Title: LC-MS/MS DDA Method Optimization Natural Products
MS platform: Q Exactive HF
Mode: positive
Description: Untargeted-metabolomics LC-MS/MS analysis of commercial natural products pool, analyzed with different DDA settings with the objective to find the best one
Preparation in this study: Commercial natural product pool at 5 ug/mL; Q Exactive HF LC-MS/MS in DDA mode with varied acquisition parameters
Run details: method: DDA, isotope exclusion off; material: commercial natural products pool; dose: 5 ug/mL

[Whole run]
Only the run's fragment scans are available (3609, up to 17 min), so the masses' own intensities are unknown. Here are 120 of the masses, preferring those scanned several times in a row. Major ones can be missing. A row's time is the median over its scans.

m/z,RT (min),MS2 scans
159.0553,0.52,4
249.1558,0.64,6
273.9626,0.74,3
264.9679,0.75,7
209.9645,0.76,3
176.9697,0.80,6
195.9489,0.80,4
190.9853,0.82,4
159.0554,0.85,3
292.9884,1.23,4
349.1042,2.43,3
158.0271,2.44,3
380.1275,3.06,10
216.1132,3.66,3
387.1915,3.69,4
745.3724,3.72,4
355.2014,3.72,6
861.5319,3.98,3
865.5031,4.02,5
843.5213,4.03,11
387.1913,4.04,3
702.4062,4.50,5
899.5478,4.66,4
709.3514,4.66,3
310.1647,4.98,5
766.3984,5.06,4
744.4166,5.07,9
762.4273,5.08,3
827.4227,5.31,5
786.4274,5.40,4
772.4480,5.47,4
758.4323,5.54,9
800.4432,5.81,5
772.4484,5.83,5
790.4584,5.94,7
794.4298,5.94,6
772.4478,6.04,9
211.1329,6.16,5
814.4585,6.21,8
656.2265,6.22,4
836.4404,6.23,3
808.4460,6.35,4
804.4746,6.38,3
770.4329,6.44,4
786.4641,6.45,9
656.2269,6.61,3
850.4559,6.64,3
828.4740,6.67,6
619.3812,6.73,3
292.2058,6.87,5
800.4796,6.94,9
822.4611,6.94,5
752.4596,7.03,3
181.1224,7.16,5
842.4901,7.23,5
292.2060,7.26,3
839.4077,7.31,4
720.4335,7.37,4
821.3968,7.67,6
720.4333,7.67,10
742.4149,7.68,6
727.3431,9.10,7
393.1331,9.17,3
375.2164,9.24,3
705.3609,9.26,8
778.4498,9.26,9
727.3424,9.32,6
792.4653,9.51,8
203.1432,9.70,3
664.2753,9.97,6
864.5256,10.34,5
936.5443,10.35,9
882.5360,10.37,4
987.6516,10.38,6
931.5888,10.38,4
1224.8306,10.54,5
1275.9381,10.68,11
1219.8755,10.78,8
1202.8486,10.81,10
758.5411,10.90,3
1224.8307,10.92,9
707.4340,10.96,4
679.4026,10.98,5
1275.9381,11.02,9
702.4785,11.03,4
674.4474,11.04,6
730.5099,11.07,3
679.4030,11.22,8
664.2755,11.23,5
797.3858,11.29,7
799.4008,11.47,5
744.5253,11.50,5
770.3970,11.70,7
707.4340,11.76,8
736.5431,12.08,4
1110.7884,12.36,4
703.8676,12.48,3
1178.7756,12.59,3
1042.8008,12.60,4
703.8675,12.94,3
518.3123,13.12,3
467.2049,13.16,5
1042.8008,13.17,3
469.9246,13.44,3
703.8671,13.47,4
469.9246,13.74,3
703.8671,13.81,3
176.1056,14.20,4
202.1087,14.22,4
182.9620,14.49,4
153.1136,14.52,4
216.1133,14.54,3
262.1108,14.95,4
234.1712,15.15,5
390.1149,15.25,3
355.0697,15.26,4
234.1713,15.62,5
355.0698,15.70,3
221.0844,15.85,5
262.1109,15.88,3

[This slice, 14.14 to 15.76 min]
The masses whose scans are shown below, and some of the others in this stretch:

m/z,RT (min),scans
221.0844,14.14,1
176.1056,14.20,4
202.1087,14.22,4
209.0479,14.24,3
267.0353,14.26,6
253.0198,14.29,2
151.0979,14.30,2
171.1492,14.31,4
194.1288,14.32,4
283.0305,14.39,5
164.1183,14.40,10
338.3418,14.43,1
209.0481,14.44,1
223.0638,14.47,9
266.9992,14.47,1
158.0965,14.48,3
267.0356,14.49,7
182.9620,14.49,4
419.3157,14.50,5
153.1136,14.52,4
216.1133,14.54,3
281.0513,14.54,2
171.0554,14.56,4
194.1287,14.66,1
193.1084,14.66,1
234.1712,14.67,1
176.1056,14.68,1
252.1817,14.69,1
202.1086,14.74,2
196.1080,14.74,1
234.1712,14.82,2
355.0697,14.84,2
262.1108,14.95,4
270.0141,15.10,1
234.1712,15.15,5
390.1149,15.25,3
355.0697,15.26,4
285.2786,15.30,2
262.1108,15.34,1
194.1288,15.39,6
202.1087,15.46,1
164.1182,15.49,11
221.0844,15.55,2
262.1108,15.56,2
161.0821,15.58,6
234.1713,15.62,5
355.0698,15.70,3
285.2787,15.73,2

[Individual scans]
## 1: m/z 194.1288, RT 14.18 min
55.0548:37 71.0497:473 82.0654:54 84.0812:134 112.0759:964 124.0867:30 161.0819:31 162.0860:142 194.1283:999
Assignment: Ion formula C10H16N3O+; adduct and structure open. Estimated probability 0.99.
Assigned peaks: 194.1283 = C10H16N3O+ (precursor) | 112.0759 = C6H10NO+ (C4H6N2 lost) | 84.0812 = C5H10N+ (C5H6N2O lost) | 82.0654 = C5H8N+ (C5H8N2O lost) | 71.0497 = C4H7O+ (C6H9N3 lost)

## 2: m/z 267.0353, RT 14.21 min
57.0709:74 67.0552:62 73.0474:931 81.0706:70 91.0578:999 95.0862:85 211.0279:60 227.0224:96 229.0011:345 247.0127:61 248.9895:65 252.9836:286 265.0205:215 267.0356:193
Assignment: Likely metal adduct ion. This scan alone may not settle the call. Estimated probability 0.95.

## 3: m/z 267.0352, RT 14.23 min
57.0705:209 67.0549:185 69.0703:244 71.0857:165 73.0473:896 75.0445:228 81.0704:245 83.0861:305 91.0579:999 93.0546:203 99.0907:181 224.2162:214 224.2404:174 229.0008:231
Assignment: Likely metal adduct ion. This scan alone may not settle the call. Estimated probability 0.95.

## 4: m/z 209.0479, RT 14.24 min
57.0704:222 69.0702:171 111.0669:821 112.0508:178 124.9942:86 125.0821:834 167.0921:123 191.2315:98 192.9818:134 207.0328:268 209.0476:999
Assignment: Likely metal adduct ion. This scan alone may not settle the call. Estimated probability 0.95.

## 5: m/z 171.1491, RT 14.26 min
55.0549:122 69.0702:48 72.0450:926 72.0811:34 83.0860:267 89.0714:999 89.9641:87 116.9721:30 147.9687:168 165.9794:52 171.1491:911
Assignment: Ion C9H19N2O+, likely [M+H]+ of C9H18N2O; structure open. Estimated probability 0.89.
Assigned peaks: 171.1491 = C9H19N2O+ (precursor) | 89.0714 = C3H9N2O+ (C6H10 lost) | 83.0860 = C6H11+ (C3H8N2O lost) | 72.0450 = C3H6NO+ (C6H13N lost) | 69.0702 = C5H9+ (C4H10N2O lost) | 55.0549 = C4H7+ (C5H12N2O lost)
Candidates for C9H18N2O [M+H]+, with the chance of each: 3-Cyclohexyl-1,1-dimethylurea, CN(C)C(=O)NC1CCCCC1 0.15 | not listed 0.85

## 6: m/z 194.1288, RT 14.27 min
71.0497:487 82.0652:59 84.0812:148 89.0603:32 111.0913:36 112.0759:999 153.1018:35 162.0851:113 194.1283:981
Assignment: Ion C10H16N3O+, likely [M+H]+ of C10H15N3O; structure open. Estimated probability 0.70.
Assigned peaks: 194.1283 = C10H16N3O+ (precursor) | 112.0759 = C6H10NO+ (C4H6N2 lost) | 84.0812 = C5H10N+ (C5H6N2O lost) | 82.0652 = C5H8N+ (C5H8N2O lost) | 71.0497 = C4H7O+ (C6H9N3 lost)

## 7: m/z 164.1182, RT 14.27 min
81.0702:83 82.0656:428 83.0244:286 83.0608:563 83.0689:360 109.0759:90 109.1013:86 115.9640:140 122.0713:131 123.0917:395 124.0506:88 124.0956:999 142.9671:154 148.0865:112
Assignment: Tentative composition C9H14N3+. Some main peaks are unassigned, so the spectrum may be mixed.

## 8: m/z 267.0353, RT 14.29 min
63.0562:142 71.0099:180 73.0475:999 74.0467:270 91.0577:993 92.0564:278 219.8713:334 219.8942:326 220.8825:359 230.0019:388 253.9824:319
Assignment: Likely metal adduct ion. This scan alone may not settle the call. Estimated probability 0.95.

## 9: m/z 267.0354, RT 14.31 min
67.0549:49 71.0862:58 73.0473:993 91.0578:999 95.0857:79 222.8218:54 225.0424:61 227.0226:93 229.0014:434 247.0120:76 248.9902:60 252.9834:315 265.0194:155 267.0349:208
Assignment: Likely metal adduct ion. This scan alone may not settle the call. Estimated probability 0.95.

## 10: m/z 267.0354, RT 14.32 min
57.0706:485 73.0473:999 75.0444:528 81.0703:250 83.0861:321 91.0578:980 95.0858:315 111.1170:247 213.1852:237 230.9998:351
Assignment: Likely metal adduct ion. This scan alone may not settle the call. Estimated probability 0.95.

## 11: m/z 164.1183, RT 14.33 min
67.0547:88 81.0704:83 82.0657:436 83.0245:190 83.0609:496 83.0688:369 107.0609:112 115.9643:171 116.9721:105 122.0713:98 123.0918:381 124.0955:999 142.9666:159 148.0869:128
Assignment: Tentative composition C9H14N3+. Some main peaks are unassigned, so the spectrum may be mixed.

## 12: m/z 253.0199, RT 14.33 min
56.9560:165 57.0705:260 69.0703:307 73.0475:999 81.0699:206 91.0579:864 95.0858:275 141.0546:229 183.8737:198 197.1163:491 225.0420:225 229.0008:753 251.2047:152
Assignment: Likely siloxane background ion. This scan alone may not settle the call. Estimated probability 0.93.

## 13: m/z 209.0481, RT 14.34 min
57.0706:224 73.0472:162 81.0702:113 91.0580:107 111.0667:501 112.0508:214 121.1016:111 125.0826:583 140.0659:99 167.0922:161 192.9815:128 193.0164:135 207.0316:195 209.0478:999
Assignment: Likely metal adduct ion. This scan alone may not settle the call. Estimated probability 0.95.

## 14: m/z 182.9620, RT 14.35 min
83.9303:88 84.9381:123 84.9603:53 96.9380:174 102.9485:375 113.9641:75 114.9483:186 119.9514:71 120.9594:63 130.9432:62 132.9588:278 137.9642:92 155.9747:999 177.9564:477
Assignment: Likely inorganic or metal-containing ion. Estimated probability 0.80.

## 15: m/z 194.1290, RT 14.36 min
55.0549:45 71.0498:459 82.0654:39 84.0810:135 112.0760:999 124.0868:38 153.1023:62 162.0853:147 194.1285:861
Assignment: Ion C10H16N3O+, likely [M+H]+ of C10H15N3O; structure open. Estimated probability 0.71.
Assigned peaks: 194.1285 = C10H16N3O+ (precursor) | 153.1023 = C8H13N2O+ (C2H3N lost) | 112.0760 = C6H10NO+ (C4H6N2 lost) | 84.0810 = C5H10N+ (C5H6N2O lost) | 71.0498 = C4H7O+ (C6H9N3 lost) | 55.0549 = C4H7+ (C6H9N3O lost)

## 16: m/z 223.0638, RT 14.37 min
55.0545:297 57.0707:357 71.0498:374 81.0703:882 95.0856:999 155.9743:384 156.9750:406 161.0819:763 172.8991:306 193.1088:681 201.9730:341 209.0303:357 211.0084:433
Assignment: Likely inorganic or metal-containing ion. This scan alone may not settle the call. Estimated probability 0.78.

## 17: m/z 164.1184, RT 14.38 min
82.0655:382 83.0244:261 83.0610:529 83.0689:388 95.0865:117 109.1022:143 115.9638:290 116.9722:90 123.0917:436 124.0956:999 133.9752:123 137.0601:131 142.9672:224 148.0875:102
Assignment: Tentative composition C9H14N3+. Some main peaks are unassigned, so the spectrum may be mixed.

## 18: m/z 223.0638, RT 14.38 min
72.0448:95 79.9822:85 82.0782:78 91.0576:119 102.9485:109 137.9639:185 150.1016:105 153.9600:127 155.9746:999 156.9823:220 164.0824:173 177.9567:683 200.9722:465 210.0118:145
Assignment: Likely inorganic or metal-containing ion. Estimated probability 0.80.

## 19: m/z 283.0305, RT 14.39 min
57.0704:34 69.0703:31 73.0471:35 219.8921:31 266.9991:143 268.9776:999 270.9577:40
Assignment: Likely inorganic or metal-containing ion. Estimated probability 0.80.

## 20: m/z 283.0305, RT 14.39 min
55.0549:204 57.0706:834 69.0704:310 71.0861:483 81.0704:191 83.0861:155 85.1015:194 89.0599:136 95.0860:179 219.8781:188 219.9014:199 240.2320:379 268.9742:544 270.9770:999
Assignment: Likely inorganic or metal-containing ion. This scan alone may not settle the call. Estimated probability 0.78.

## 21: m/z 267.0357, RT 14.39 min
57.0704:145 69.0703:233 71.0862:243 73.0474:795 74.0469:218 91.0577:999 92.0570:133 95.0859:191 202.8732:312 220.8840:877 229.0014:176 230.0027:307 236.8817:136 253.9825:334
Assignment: Likely metal adduct ion. This scan alone may not settle the call. Estimated probability 0.95.

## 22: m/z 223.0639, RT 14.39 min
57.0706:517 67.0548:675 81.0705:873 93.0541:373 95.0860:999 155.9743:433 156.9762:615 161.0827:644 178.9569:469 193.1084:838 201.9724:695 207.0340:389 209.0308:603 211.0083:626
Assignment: Likely inorganic or metal-containing ion. This scan alone may not settle the call. Estimated probability 0.78.

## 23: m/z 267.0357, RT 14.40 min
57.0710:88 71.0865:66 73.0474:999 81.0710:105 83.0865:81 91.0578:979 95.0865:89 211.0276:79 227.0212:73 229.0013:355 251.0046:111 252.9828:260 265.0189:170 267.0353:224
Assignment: Likely metal adduct ion. This scan alone may not settle the call. Estimated probability 0.95.

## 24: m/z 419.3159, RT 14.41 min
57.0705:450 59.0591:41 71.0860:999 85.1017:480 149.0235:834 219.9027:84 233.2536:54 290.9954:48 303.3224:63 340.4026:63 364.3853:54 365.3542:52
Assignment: Ion C26H43O4+, likely [M+H]+ of C26H42O4; structure open. Estimated probability 0.96. Class: Benzene and substituted derivatives.
Assigned peaks: 149.0235 = C8H5O3+ | 85.1017 = C6H13+ | 71.0860 = C5H11+ | 57.0705 = C4H9+

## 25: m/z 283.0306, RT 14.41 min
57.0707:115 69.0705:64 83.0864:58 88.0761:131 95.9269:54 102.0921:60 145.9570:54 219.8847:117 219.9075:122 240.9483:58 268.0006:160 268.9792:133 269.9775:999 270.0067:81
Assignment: Likely inorganic or metal-containing ion. This scan alone may not settle the call. Estimated probability 0.78.

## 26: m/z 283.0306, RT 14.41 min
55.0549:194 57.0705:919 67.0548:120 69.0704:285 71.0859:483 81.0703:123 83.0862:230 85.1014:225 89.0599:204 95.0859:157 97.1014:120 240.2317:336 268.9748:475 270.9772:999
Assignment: Likely inorganic or metal-containing ion. This scan alone may not settle the call. Estimated probability 0.78.

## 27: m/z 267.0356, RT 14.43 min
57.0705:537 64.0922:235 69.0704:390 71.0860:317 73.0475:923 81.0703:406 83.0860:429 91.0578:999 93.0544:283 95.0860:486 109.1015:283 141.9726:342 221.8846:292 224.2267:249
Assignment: Likely metal adduct ion. This scan alone may not settle the call. Estimated probability 0.95.

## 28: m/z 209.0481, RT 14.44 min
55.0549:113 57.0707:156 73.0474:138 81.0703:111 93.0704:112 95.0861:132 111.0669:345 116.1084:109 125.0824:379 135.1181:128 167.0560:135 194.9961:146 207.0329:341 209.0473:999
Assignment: Likely siloxane background ion. This scan alone may not settle the call. Estimated probability 0.93.

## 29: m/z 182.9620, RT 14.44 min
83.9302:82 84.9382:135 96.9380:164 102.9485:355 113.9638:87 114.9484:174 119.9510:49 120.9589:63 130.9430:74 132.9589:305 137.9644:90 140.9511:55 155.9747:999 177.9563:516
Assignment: Likely inorganic or metal-containing ion. Estimated probability 0.80.

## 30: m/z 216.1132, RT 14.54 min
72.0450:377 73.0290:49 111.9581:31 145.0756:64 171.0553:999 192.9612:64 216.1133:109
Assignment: Ion C12H14N3O+, likely [M+H]+ of C12H13N3O; structure open. Estimated probability 0.96.
Assigned peaks: 216.1133 = C12H14N3O+ (precursor) | 171.0553 = C10H7N2O+ (C2H7N lost) | 145.0756 = C9H9N2+ (C3H5NO lost) | 72.0450 = C3H6NO+ (C9H8N2 lost)

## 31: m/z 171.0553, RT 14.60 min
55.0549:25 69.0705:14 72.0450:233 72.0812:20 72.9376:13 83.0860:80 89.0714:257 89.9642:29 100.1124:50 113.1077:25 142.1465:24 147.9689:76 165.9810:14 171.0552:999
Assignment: Ion formula C10H7N2O+; adduct and structure open. May be an in-source fragment.

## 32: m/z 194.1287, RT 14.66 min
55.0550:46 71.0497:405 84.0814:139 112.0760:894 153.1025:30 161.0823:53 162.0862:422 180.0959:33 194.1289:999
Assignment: Ion formula C10H16N3O+; adduct and structure open. Estimated probability 0.99.
Assigned peaks: 194.1289 = C10H16N3O+ (precursor) | 112.0760 = C6H10NO+ (C4H6N2 lost) | 84.0814 = C5H10N+ (C5H6N2O lost) | 71.0497 = C4H7O+ (C6H9N3 lost) | 55.0550 = C4H7+ (C6H9N3O lost)

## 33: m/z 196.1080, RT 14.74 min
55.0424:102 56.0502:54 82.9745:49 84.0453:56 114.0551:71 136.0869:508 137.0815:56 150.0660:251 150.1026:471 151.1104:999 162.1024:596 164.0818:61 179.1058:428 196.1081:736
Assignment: Ion formula C9H14N3O2+; adduct and structure open. Estimated probability 0.93.
Assigned peaks: 196.1081 = C9H14N3O2+ (precursor) | 179.1058 = C9H13N3O+• | 164.0818 = C8H10N3O+ (CH4O lost) | 151.1104 = C8H13N3+• | 150.1026 = C8H12N3+ (CH2O2 lost) | 150.0660 = C7H8N3O+ (C2H6O lost) | 136.0869 = C7H10N3+ (C2H4O2 lost) | 114.0551 = C5H8NO2+ (C4H6N2 lost) | 84.0453 = C4H6NO+ (C5H8N2O lost) | 56.0502 = C3H6N+ (C6H8N2O2 lost)

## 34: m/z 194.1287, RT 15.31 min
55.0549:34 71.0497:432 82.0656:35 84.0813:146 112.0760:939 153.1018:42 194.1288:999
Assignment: Ion C10H16N3O+, likely [M+H]+ of C10H15N3O; structure open. Estimated probability 0.71.
Assigned peaks: 194.1288 = C10H16N3O+ (precursor) | 153.1018 = C8H13N2O+ (C2H3N lost) | 112.0760 = C6H10NO+ (C4H6N2 lost) | 84.0813 = C5H10N+ (C5H6N2O lost) | 71.0497 = C4H7O+ (C6H9N3 lost)

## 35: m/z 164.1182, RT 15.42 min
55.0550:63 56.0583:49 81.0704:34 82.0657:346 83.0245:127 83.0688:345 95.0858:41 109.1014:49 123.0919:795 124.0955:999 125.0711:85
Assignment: Tentative composition C9H14N3+. Some main peaks are unassigned, so the spectrum may be mixed.

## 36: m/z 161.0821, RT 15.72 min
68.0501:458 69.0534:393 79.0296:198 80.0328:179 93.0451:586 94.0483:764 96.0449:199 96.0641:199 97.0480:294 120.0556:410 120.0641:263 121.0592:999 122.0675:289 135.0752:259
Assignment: Tentative composition C8H9N4+. Some main peaks are unassigned, so the spectrum may be mixed.

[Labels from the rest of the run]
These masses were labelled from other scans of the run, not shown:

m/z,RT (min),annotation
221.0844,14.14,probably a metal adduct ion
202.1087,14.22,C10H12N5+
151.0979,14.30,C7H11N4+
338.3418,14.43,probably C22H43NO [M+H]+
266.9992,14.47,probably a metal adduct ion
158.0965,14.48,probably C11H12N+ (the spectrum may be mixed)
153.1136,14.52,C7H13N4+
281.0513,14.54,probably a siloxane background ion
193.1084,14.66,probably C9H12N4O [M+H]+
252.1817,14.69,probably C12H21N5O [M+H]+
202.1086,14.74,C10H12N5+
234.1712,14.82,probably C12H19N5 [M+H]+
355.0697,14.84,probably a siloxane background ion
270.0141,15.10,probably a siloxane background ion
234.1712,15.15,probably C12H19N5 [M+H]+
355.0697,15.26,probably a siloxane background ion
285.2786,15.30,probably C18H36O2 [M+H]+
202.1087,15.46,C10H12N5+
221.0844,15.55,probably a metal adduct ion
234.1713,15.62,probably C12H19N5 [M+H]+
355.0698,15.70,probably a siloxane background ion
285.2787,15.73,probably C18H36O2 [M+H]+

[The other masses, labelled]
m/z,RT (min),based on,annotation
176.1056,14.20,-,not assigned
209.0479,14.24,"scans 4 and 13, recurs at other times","probably a metal adduct ion (perhaps background, or a peak's tail)"
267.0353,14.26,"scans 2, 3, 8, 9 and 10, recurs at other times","probably a metal adduct ion (perhaps background, or a peak's tail)"
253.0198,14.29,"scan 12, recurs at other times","probably a siloxane background ion (perhaps background, or a peak's tail)"
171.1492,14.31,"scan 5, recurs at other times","probably C9H18N2O [M+H]+ (perhaps background, or a peak's tail)"
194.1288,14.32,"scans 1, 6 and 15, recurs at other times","probably C10H15N3O [M+H]+ (perhaps background, or a peak's tail)"
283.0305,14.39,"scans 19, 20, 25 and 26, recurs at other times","probably an inorganic or metal-containing ion (perhaps background, or a peak's tail)"
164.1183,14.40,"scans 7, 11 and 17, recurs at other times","tentatively C9H14N3+ (the spectrum may be mixed) (perhaps background, or a peak's tail)"
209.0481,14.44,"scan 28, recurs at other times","probably a siloxane background ion (perhaps background, or a peak's tail)"
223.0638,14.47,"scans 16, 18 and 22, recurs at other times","probably an inorganic or metal-containing ion (perhaps background, or a peak's tail)"
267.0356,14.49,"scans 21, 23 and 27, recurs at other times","probably a metal adduct ion (perhaps background, or a peak's tail)"
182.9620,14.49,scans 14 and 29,probably an inorganic or metal-containing ion
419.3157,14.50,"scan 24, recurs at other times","probably C26H42O4 [M+H]+ (perhaps background, or a peak's tail)"
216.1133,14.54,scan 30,probably C12H13N3O [M+H]+
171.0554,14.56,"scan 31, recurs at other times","probably C10H7N2O+ (perhaps background, or a peak's tail)"
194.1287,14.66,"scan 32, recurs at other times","C10H16N3O+ (perhaps background, or a peak's tail)"
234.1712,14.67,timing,probably [M+H-H2O]+ of the molecule that gives 252.1817 (C12H21N5O)
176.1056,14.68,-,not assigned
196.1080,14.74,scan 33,C9H14N3O2+
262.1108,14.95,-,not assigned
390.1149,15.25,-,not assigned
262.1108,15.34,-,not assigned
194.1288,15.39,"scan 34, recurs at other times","probably C10H15N3O [M+H]+ (perhaps background, or a peak's tail)"
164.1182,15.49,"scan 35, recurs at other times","tentatively C9H14N3+ (the spectrum may be mixed) (perhaps background, or a peak's tail)"
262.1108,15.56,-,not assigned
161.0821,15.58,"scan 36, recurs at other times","tentatively C8H9N4+ (the spectrum may be mixed) (perhaps background, or a peak's tail)"

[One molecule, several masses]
- At 14.69 min, 2 masses probably come from one molecule, C12H21N5O: 252.1817 [M+H]+ and 234.1712 [M+H-H2O]+.